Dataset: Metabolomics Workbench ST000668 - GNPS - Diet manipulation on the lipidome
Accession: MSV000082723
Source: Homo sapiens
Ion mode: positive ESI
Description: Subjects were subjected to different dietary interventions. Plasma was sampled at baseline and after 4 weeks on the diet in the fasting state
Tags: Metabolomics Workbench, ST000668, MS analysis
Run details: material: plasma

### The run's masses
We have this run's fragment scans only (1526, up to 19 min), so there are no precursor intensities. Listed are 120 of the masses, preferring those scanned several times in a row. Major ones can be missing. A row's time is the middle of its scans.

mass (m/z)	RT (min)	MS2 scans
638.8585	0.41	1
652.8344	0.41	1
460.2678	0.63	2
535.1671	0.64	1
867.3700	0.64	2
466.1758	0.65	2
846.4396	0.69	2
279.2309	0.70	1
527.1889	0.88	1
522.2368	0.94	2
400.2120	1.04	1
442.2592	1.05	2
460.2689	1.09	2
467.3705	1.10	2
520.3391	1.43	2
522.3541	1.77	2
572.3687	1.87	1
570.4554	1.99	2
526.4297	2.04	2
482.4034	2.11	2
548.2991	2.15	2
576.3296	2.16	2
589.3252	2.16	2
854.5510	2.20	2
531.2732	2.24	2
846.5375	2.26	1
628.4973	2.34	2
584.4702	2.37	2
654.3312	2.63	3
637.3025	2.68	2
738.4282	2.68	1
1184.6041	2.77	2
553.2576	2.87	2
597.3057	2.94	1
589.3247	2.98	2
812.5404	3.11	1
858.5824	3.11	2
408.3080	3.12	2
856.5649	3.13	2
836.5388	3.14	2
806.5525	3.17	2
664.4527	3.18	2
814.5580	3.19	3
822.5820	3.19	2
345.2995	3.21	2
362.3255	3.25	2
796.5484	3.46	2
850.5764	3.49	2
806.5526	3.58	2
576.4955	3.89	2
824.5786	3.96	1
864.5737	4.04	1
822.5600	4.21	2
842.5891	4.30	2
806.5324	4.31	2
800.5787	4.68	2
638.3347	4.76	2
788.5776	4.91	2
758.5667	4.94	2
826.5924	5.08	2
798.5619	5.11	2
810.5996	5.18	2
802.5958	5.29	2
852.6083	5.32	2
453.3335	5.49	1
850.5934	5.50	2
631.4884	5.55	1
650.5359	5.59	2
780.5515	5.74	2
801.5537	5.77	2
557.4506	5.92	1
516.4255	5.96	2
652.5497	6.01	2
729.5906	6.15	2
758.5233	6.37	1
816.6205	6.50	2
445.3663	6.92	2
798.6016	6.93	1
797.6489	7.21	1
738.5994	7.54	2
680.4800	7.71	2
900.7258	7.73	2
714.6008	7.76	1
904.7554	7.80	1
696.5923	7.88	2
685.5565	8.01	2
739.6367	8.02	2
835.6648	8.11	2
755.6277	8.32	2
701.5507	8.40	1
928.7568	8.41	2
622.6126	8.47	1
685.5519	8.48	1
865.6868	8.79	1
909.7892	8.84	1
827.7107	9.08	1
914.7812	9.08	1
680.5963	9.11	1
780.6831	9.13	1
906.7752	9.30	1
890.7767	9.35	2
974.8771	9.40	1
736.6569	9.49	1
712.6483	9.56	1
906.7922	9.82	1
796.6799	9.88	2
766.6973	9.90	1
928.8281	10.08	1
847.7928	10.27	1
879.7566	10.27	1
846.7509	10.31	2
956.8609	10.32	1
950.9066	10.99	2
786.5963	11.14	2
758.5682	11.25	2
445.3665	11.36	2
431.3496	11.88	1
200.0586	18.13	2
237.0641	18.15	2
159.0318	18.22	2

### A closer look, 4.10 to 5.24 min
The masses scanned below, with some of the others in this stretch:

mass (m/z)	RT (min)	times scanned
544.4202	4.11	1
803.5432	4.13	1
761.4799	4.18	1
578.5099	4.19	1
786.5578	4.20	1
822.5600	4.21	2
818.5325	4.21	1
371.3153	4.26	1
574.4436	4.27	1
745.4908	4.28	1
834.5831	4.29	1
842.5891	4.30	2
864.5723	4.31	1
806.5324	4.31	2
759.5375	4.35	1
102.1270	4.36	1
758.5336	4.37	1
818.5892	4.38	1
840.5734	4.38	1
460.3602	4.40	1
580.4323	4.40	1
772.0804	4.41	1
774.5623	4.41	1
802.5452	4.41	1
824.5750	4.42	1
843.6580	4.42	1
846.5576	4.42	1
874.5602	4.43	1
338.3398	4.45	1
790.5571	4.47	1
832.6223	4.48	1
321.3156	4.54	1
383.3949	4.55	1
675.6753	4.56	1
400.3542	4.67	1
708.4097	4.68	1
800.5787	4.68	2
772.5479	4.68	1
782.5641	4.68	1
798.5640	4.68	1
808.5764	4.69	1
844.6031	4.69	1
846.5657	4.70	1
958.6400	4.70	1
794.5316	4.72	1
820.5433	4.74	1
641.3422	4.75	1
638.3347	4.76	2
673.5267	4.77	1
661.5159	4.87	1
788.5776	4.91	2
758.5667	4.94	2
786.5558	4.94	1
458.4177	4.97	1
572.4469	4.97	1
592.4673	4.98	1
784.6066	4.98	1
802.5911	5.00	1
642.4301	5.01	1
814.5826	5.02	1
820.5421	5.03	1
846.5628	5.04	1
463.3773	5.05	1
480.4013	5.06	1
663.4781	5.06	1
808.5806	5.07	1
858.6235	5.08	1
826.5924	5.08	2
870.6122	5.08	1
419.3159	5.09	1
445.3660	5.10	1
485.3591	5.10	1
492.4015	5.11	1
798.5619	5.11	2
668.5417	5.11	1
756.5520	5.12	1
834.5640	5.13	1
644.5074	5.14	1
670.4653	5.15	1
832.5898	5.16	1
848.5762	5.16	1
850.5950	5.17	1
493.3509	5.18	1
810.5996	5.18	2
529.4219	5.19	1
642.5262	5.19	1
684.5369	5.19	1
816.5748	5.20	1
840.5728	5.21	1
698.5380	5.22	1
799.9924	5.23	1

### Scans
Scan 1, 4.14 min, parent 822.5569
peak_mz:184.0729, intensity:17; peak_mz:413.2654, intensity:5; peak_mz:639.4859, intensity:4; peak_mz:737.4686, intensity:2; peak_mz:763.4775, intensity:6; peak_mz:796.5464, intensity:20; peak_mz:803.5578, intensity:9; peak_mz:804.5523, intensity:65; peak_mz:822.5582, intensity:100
Tentatively the lipid PC 38:6;O (C46H80NO9P, [M+H]+).
Assigned peaks:
  184.0729 C5H15NO4P+
  639.4859 C41H68O3P+
  796.5464 C44H79NO9P+
  804.5523 C46H79NO8P+
  822.5582 precursor

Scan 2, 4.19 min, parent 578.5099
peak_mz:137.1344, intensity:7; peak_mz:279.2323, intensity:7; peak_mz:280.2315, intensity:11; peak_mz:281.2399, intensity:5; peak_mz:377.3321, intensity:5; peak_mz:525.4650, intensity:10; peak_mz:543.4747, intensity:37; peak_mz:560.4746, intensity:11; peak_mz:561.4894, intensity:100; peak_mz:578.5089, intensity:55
Ion C36H68NO4+, likely [M+NH4]+ of C36H64O4; structure open. Class: Fatty Acyls.
Assigned peaks:
  279.2323 C18H31O2+
  525.4650 C36H61O2+
  543.4747 C36H63O3+
  561.4894 C36H65O4+
  578.5089 precursor

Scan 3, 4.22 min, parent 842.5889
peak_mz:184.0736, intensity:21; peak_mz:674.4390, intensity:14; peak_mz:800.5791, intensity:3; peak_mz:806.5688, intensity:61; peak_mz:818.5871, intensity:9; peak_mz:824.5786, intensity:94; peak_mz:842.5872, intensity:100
Precursor loses H2O to 824.5786, 2 H2O to 806.5688.

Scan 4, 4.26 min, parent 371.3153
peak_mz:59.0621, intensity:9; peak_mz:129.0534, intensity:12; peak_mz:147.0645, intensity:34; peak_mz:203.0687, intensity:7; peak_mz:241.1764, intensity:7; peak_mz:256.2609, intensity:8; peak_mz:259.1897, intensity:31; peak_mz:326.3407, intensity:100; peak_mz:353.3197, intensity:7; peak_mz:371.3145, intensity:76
Ion C22H43O4+, likely [M+H]+ of C22H42O4; structure open.

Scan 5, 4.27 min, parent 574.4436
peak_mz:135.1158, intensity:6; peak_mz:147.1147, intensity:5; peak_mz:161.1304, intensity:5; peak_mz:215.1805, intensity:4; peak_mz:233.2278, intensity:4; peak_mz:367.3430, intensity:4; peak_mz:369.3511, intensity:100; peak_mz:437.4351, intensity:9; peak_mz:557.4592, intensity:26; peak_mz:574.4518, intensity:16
Best ion formula, uncertain: C35H60NO5+.
Assigned peaks:
  135.1158 C10H15+
  369.3511 C27H45+
  437.4351 C29H57O2+
  574.4518 precursor

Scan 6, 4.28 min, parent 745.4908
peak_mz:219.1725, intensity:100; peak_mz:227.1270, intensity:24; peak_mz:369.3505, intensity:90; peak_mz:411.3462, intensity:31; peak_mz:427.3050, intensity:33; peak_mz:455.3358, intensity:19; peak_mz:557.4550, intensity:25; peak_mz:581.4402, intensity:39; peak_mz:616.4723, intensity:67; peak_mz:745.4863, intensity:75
[M+NH4]+ of C44H61N3O6; best candidate, uncertain: CC(C)(C)c1cc(Cn2c(=O)n(Cc3cc(C(C)(C)C)c(O)c(C(C)(C)C)c3)c(=O)n(Cc3cc(C(C)(C)C)c(O)c(C(C)(C)C)c3)c2=O)ccc1O. Class: Benzene and substituted derivatives. A better scan would help confirm this.
Assigned peaks:
  227.1270 C12H19O4+
  369.3505 C27H45+
  581.4402 C35H57N4O3+
  616.4723 C41H62NO3+
  745.4863 precursor
Structure candidates for C44H61N3O6 [M+NH4]+, most likely first:
  CC(C)(C)c1cc(Cn2c(=O)n(Cc3cc(C(C)(C)C)c(O)c(C(C)(C)C)c3)c(=O)n(Cc3cc(C(C)(C)C)c(O)c(C(C)(C)C)c3)c2=O)ccc1O (0.57)
  something else (0.43)

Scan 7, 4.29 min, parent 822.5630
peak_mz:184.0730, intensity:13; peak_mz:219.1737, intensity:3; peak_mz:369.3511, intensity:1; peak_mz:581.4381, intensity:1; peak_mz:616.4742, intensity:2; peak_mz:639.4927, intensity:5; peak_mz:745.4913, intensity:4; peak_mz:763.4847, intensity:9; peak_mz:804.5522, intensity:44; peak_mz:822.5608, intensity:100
Probably PC 38:6;O, C46H80NO9P, as [M+H]+.
Assigned peaks:
  184.0730 C5H15NO4P+
  219.1737 C15H23O+
  763.4847 C43H72O9P+
  804.5522 C46H79NO8P+
  822.5608 precursor

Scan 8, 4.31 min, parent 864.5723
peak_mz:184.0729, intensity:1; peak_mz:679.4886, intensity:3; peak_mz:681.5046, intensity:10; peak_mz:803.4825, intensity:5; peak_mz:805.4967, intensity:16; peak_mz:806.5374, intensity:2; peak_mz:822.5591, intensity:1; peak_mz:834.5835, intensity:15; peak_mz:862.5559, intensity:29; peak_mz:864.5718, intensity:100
Best ion formula, uncertain: C46H84NNaO10P+.

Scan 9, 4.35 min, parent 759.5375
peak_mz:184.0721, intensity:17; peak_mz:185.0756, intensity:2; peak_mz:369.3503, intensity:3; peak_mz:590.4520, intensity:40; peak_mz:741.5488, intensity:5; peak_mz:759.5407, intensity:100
Best ion formula, uncertain: C41H77NO9P+.

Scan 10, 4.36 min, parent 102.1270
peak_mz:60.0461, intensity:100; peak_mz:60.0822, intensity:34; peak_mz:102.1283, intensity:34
Best ion formula, uncertain: C6H16N+. Some main peaks are unassigned, so the spectrum may be mixed.

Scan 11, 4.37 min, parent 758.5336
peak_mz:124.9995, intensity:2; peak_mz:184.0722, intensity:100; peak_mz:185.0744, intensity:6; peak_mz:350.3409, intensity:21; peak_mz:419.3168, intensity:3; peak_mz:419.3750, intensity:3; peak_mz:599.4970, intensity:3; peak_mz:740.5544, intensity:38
Best ion formula, uncertain: C41H77NO9P+.
Assigned peaks:
  184.0722 C5H15NO4P+
  350.3409 C23H44NO+

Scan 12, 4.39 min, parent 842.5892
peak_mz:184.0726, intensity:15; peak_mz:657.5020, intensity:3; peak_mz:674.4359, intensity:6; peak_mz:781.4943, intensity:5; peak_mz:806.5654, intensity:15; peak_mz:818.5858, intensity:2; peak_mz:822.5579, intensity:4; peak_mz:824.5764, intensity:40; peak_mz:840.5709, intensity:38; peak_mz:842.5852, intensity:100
Tentatively the lipid PC 38:4;O2 (C46H84NO10P, [M+H]+). This ion alone may not settle the call.
Assigned peaks:
  184.0726 C5H15NO4P+
  657.5020 C34H74O9P+
  674.4359 C35H65NO9P+
  806.5654 C46H81NO8P+
  824.5764 C46H83NO9P+
  842.5852 precursor

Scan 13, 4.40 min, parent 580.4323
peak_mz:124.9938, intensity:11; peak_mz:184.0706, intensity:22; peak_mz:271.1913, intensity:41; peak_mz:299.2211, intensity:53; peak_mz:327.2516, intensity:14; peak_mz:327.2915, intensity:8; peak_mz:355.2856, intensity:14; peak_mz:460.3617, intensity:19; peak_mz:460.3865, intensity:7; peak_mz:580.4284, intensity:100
Best ion formula, uncertain: C30H63NO7P+.
Assigned peaks:
  271.1913 C15H27O4+
  299.2211 C17H31O4+
  327.2516 C19H35O4+
  355.2856 C21H39O4+
  580.4284 precursor

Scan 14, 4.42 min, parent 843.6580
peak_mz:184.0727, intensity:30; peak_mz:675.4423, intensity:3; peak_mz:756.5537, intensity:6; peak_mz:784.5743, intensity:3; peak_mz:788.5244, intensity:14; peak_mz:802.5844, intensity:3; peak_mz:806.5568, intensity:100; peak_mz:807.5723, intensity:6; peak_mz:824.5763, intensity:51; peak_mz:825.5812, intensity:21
Best ion formula, uncertain: C47H92N2O8P+. Some main peaks are unassigned, so the spectrum may be mixed.

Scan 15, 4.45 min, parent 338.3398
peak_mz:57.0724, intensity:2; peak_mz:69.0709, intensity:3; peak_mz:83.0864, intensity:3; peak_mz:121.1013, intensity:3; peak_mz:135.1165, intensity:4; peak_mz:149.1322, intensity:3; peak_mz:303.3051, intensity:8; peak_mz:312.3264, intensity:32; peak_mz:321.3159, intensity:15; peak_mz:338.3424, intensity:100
Ion C22H44NO+, likely [M+H]+ of C22H43NO; structure open.
Assigned peaks:
  121.1013 C9H13+
  135.1165 C10H15+
  149.1322 C11H17+
  303.3051 C22H39+
  312.3264 C20H42NO+
  321.3159 C22H41O+
  338.3424 precursor

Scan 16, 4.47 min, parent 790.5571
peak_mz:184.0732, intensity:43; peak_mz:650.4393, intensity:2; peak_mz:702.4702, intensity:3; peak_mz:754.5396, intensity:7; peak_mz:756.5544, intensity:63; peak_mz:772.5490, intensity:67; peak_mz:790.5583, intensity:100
Best ion formula, uncertain: C42H81NO10P+.
Assigned peaks:
  184.0732 C5H15NO4P+
  702.4702 C37H69NO9P+
  754.5396 C42H77NO8P+
  772.5490 C42H79NO9P+
  790.5583 precursor

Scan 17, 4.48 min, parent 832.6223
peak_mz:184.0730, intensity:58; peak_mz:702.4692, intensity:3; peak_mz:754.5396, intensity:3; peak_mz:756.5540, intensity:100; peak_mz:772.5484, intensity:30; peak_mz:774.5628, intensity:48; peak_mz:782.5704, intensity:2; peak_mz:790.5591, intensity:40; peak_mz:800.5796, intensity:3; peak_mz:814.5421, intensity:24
Formula only (level 4): ion C49H87NO7P+; adduct uncertain.
Assigned peaks:
  184.0730 C5H15NO4P+

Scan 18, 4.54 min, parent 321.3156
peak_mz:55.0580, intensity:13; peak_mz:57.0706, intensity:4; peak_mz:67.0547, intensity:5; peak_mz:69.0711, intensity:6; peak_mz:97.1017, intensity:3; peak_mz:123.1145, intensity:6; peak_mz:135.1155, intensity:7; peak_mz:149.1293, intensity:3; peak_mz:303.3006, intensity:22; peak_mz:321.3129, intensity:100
Low-mass fragments fit 97.1017 C7H13+, 67.0547 C5H7+, 57.0706 C4H9+.

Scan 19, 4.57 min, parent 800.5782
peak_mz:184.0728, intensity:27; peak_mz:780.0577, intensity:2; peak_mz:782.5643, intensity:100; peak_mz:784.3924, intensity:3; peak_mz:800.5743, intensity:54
Tentatively the lipid PC 36:3;O (C44H82NO9P, [M+H]+).
Assigned peaks:
  184.0728 C5H15NO4P+
  782.5643 C44H81NO8P+
  800.5743 precursor

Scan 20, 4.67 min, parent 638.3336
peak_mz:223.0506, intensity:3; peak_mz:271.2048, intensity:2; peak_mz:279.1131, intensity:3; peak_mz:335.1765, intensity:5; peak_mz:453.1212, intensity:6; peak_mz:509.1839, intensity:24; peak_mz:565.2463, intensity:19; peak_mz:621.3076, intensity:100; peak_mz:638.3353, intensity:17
Best ion formula, uncertain: C33H54NO7P2+.
Assigned peaks:
  453.1212 C21H27O7P2+
  509.1839 C25H35O7P2+
  565.2463 C29H43O7P2+
  621.3076 C33H51O7P2+
  638.3353 precursor
Structure candidates for C33H50O7P2 [M+NH4]+, most likely first:
  CC(C)(C)c1ccc(OP2OCC3(CO2)COP(=O)(Oc2ccc(C(C)(C)C)cc2C(C)(C)C)OC3)c(C(C)(C)C)c1 (0.39)
  something else (0.61)

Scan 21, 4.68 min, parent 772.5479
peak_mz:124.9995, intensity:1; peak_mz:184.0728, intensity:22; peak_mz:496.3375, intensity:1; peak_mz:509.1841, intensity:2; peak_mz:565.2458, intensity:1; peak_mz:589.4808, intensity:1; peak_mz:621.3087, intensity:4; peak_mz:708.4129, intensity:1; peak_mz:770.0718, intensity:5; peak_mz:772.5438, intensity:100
Probably PC 34:3;O, C42H78NO9P, as [M+H]+.
Assigned peaks:
  184.0728 C5H15NO4P+
  496.3375 C24H51NO7P+
  772.5438 precursor

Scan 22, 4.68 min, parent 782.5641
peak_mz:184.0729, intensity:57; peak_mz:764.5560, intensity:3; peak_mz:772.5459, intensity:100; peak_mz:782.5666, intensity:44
Elutes with scan 19, and together they fit one molecule, C44H82NO9P, as [M+H]+ there and [M+H-H2O]+ here. So this ion is probably C44H81NO8P+.

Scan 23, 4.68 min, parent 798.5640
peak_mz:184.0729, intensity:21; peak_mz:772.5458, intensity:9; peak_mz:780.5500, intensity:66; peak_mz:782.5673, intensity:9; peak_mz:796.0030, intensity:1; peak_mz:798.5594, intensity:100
Best ion formula, uncertain: C44H81NO9P+. A better scan would help confirm this.
Assigned peaks:
  184.0729 C5H15NO4P+
  772.5458 C42H79NO9P+
  780.5500 C44H79NO8P+
  798.5594 precursor

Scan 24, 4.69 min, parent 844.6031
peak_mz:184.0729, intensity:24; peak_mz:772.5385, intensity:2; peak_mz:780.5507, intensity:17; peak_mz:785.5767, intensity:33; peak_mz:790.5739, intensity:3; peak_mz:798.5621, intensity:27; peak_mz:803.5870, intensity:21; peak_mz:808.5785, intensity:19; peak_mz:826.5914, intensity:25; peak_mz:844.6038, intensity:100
Precursor loses H2O to 826.5914, 2 H2O to 808.5785, C2H6O to 798.5621.

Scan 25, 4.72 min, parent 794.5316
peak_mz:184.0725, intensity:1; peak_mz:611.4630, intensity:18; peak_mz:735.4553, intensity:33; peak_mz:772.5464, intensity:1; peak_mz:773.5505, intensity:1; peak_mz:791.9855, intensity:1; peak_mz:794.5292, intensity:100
Comes out with scan 21, and the two masses fit one molecule, C42H78NO9P, as [M+H]+ there and [M+Na]+ here. Probably PC 34:3;O, C42H78NO9P, as [M+Na]+.
Assigned peaks:
  735.4553 C39H69NaO9P+
  794.5292 precursor

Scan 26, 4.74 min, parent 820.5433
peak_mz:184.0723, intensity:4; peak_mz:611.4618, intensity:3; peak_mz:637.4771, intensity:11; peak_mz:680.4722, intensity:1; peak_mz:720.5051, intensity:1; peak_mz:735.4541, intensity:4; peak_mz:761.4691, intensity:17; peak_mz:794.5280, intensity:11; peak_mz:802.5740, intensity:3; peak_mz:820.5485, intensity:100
Ion C44H80NNaO9P+, likely [M+Na]+ of C44H80NO9P; structure open. Class: Glycerophospholipids.
Assigned peaks:
  735.4541 C39H69NaO9P+
  761.4691 C41H71NaO9P+
  820.5485 precursor

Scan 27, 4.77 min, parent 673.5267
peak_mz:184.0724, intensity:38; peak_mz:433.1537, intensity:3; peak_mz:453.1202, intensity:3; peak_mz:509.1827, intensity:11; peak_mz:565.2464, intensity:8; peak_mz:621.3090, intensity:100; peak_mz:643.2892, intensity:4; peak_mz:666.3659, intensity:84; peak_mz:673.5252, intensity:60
Best ion formula, uncertain: C37H74N2O6P+. Some main peaks are unassigned, so the spectrum may be mixed.

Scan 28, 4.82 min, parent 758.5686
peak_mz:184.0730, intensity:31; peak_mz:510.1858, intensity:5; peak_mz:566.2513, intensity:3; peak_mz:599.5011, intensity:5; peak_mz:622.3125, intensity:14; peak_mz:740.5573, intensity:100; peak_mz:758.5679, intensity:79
Probably PC 34:2, C42H80NO8P, as [M+H]+. A better scan would help confirm this.
Assigned peaks:
  184.0730 C5H15NO4P+
  599.5011 C39H67O4+
  740.5573 C42H79NO7P+
  758.5679 precursor

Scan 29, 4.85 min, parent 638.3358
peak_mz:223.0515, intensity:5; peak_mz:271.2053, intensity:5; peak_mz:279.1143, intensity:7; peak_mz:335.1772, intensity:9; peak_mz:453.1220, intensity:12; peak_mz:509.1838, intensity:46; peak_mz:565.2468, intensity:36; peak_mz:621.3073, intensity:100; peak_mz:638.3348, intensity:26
Best ion formula, uncertain: C33H54NO7P2+.
Assigned peaks:
  223.0515 C11H12O3P+
  271.2053 C19H27O+
  279.1143 C15H20O3P+
  453.1220 C21H27O7P2+
  509.1838 C25H35O7P2+
  565.2468 C29H43O7P2+
  621.3073 C33H51O7P2+
  638.3348 precursor
Structure candidates for C33H50O7P2 [M+NH4]+, most likely first:
  CC(C)(C)c1ccc(OP2OCC3(CO2)COP(=O)(Oc2ccc(C(C)(C)C)cc2C(C)(C)C)OC3)c(C(C)(C)C)c1 (0.39)
  something else (0.61)

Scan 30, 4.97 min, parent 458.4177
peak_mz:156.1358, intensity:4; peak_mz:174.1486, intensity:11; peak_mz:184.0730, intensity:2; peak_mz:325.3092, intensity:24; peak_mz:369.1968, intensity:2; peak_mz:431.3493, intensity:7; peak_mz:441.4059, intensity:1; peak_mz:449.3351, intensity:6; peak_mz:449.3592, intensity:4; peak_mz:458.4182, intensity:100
Ion C27H56NO4+, likely [M+H]+ of C27H55NO4; structure open. A better scan would help confirm this.
Assigned peaks:
  174.1486 C9H20NO2+
  325.3092 C21H41O2+
  458.4182 precursor

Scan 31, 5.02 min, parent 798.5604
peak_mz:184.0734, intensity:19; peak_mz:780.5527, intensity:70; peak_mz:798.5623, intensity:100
Tentatively the lipid PC 36:4;O (C44H80NO9P, [M+H]+). A better scan would help confirm this.
Assigned peaks:
  184.0734 C5H15NO4P+
  780.5527 C44H79NO8P+
  798.5623 precursor

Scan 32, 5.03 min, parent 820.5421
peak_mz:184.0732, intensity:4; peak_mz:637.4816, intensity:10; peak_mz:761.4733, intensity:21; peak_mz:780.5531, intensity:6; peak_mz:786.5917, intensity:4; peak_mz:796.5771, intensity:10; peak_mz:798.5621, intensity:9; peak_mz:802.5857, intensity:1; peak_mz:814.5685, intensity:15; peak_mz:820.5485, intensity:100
Elutes with scan 31, and together they fit one molecule, C44H80NO9P, as [M+H]+ there and [M+Na]+ here. Probably PC 36:4;O, C44H80NO9P, as [M+Na]+.
Assigned peaks:
  761.4733 C41H71NaO9P+
  820.5485 precursor

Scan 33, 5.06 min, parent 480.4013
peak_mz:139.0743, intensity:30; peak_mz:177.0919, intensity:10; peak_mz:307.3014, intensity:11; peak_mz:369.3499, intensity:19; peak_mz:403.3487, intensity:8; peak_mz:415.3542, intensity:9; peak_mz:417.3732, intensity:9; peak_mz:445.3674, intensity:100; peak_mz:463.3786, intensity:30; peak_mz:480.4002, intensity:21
Ion C29H54NO4+, likely [M+NH4]+ of C29H50O4; structure open.
Assigned peaks:
  139.0743 C8H11O2+
  369.3499 C27H45+
  415.3542 C28H47O2+
  417.3732 C28H49O2+
  445.3674 C29H49O3+
  463.3786 C29H51O4+
  480.4002 precursor
Structure candidates for C29H50O4 [M+NH4]+, most likely first:
  Alpha-Tocospiro A, CC(=O)C1(O)C(C)=C(C)C(=O)C12CCC(C)(CCCC(C)CCCC(C)CCCC(C)C)O2 (0.18)
  CC1=C(C)C(=O)C2(CCC(C)(O)CCCC(C)CCCC(C)CCCC(C)C)OC2(C)C1=O (0.12)
  CC(=O)C12OC(C)(CCCC(C)CCCC(C)CCCC(C)C)CCC1(O)C(=O)C(C)=C2C (0.07)
  something else (0.63)

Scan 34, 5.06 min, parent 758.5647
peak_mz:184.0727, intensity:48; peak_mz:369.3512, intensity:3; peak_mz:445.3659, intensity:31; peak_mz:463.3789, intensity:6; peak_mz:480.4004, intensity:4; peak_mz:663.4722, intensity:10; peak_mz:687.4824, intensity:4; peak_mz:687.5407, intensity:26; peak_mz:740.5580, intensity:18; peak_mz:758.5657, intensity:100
Fragments are those of a phosphatidylcholine. Mass fits PC 34:2, C42H80NO8P, as [M+H]+.
Assigned peaks:
  184.0727 C5H15NO4P+
  369.3512 C27H45+
  445.3659 C29H49O3+
  463.3789 C29H51O4+
  663.4722 C39H68O6P+
  740.5580 C42H79NO7P+
  758.5657 precursor

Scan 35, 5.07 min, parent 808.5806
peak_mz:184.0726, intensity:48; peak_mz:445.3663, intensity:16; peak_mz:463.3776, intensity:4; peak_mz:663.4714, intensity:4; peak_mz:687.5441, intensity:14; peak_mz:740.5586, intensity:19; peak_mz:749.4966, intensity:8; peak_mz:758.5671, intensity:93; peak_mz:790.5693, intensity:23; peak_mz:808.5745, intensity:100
Lipid: PC 38:5 (C46H82NO8P, [M+H]+). Sum composition; the individual chains are not resolved.
Assigned peaks:
  184.0726 C5H15NO4P+
  445.3663 C29H49O3+
  463.3776 C29H51O4+
  687.5441 C43H76O4P+
  740.5586 C42H79NO7P+
  758.5671 C42H81NO8P+
  790.5693 C46H81NO7P+
  808.5745 precursor

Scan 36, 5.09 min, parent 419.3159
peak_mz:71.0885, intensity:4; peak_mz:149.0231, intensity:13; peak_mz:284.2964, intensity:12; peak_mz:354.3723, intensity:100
Best ion formula, uncertain: C26H43O4+. A better scan would help confirm this. Some main peaks are unassigned, so the spectrum may be mixed.

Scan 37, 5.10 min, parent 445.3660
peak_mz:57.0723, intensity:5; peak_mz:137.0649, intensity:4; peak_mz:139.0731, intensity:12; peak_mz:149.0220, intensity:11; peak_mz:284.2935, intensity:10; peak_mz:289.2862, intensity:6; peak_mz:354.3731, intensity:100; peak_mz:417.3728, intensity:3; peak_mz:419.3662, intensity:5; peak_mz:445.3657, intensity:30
Best ion formula, uncertain: C29H49O3+. A better scan would help confirm this. Some main peaks are unassigned, so the spectrum may be mixed.

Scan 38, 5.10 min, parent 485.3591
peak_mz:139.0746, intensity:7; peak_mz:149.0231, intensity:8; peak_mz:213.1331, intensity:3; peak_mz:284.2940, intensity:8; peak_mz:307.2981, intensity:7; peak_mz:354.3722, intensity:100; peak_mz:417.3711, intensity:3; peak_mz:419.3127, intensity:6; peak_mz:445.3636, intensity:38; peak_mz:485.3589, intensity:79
Comes out with scan 33, and the two masses fit one molecule, C29H50O4, as [M+NH4]+ there and [M+Na]+ here. The ion is then C29H50NaO4+.

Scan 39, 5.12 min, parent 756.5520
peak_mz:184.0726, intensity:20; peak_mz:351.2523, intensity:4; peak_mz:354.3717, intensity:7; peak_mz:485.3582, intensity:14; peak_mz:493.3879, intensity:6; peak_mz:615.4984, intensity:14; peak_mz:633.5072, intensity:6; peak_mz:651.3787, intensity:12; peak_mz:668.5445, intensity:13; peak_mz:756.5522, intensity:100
[M+H]+ of PC 34:3, C42H78NO8P (rule-based lipid annotation).
Assigned peaks:
  184.0726 C5H15NO4P+
  351.2523 C21H35O4+
  354.3717 C23H48NO+
  485.3582 C24H54O7P+
  493.3879 C30H53O5+
  615.4984 C39H67O5+
  756.5522 precursor

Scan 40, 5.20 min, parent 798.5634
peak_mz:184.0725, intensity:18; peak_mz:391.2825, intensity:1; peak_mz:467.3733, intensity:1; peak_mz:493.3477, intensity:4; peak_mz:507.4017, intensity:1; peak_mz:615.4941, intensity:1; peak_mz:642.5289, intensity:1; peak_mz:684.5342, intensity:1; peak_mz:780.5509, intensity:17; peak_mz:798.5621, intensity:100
Comes out with scan 32, and together they fit one molecule, C44H80NO9P, as [M+Na]+ there and [M+H]+ here. The ion is then C44H81NO9P+.
Assigned peaks:
  184.0725 C5H15NO4P+
  391.2825 C24H39O4+
  507.4017 C31H55O5+
  684.5342 C39H75NO6P+
  780.5509 C44H79NO8P+
  798.5621 precursor

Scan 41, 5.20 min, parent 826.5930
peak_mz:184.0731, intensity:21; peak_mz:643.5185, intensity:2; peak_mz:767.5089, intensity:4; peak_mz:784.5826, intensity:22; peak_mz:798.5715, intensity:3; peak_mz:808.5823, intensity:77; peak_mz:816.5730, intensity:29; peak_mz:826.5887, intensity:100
Tentatively the lipid PC 38:4;O (C46H84NO9P, [M+H]+). This ion alone may not settle the call.
Assigned peaks:
  184.0731 C5H15NO4P+
  784.5826 C44H83NO8P+
  808.5823 C46H83NO8P+
  826.5887 precursor

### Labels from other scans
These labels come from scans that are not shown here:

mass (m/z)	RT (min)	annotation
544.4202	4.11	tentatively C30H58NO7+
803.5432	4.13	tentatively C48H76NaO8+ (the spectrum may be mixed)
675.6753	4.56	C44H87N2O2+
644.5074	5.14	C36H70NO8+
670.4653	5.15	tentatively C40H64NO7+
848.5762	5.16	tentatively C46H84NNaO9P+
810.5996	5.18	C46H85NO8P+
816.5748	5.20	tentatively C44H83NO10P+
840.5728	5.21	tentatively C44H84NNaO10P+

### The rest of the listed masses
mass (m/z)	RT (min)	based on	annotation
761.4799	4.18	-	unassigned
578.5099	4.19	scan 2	probably C36H64O4 [M+NH4]+
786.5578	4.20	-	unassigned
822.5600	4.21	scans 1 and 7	likely PC 38:6;O, C46H80NO9P [M+H]+
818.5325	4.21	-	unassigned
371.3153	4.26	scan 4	probably C22H42O4 [M+H]+
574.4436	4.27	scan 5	tentatively C35H60NO5+
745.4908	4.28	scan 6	tentatively CC(C)(C)c1cc(Cn2c(=O)n(Cc3cc(C(C)(C)C)c(O)c(C(C)(C)C)c3)c(=O)n(Cc3cc(C(C)(C)C)c(O)c(C(C)(C)C)c3)c2=O)ccc1O, C44H61N3O6 [M+NH4]+, usually a lab contaminant
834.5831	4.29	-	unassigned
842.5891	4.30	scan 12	tentatively PC 38:4;O2, C46H84NO10P [M+H]+
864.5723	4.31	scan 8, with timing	probably [M+Na]+ of the molecule that gives 842.5891 (tentatively PC 38:4;O2)
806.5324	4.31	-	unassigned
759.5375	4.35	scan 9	perhaps an isotope peak of C41H77NO9P+
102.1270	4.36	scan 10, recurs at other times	tentatively C6H16N+ (the spectrum may be mixed) (perhaps background, or a peak's tail)
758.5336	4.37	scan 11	tentatively C41H77NO9P+
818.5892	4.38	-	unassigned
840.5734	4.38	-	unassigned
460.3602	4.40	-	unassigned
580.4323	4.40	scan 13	tentatively C30H63NO7P+
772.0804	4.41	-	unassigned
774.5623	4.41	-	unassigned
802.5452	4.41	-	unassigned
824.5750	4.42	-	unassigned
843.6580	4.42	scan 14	tentatively C47H92N2O8P+ (the spectrum may be mixed)
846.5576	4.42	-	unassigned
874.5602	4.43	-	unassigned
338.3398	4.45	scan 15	probably C22H43NO [M+H]+
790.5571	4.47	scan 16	tentatively C42H81NO10P+
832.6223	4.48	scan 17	C49H87NO7P+
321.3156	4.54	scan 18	unassigned
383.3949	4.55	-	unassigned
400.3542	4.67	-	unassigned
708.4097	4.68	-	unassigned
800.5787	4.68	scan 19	tentatively PC 36:3;O, C44H82NO9P [M+H]+
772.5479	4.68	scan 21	likely PC 34:3;O, C42H78NO9P [M+H]+
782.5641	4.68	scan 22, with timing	probably [M+H-H2O]+ of the molecule that gives 800.5787 (tentatively PC 36:3;O)
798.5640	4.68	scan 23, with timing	probably [M+H]+ of the molecule that gives 820.5433 (C44H80NO9P)
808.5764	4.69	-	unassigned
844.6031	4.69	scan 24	unassigned
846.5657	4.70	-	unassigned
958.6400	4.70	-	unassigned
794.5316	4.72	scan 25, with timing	probably [M+Na]+ of the molecule that gives 772.5479 (likely PC 34:3;O)
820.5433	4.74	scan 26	probably C44H80NO9P [M+Na]+
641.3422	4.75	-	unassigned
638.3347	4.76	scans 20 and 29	tentatively C33H54NO7P2+
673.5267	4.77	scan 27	tentatively C37H74N2O6P+ (the spectrum may be mixed)
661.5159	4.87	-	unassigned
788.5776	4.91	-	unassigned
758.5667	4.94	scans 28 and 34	likely PC 34:2, C42H80NO8P [M+H]+
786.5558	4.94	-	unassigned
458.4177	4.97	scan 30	probably C27H55NO4 [M+H]+
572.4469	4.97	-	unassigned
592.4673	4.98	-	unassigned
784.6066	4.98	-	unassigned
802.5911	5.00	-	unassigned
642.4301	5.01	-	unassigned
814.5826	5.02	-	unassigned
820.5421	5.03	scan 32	likely PC 36:4;O, C44H80NO9P [M+Na]+
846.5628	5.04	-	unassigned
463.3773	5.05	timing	probably [M+H]+ of the molecule that gives 480.4013 (C29H50O4)
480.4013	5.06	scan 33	probably C29H50O4 [M+NH4]+
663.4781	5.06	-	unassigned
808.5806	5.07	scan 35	PC 38:5, C46H82NO8P [M+H]+
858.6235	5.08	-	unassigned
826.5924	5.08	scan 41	tentatively PC 38:4;O, C46H84NO9P [M+H]+
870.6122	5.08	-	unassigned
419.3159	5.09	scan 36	tentatively C26H43O4+ (the spectrum may be mixed)
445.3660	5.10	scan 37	tentatively C29H49O3+ (the spectrum may be mixed)
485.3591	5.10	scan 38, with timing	probably [M+Na]+ of the molecule that gives 480.4013 (C29H50O4)
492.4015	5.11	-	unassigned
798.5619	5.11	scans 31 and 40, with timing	probably [M+H]+ of the molecule that gives 820.5421 (likely PC 36:4;O)
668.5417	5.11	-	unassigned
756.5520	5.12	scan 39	PC 34:3, C42H78NO8P [M+H]+
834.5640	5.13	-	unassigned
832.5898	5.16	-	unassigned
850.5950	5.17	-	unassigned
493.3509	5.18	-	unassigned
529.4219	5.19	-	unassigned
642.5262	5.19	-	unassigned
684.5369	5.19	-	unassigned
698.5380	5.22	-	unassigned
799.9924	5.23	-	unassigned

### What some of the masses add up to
- At 4.30 min, 2 masses probably come from one molecule, tentatively PC 38:4;O2 (C46H84NO10P): 842.5891 [M+H]+ and 864.5723 [M+Na]+.
- At 4.68 min, 2 masses probably come from one molecule, tentatively PC 36:3;O (C44H82NO9P): 800.5787 [M+H]+ and 782.5641 [M+H-H2O]+.
- At 4.68 min, 2 masses probably come from one molecule, likely PC 34:3;O (C42H78NO9P): 772.5479 [M+H]+ and 794.5316 [M+Na]+.
- At 4.74 min, 2 masses probably come from one molecule, C44H80NO9P: 820.5433 [M+Na]+ and 798.5640 [M+H]+.
- At 5.03 min, 2 masses probably come from one molecule, likely PC 36:4;O (C44H80NO9P): 820.5421 [M+Na]+ and 798.5619 [M+H]+.
- At 5.06 min, 3 masses probably come from one molecule, C29H50O4: 480.4013 [M+NH4]+, 463.3773 [M+H]+ and 485.3591 [M+Na]+.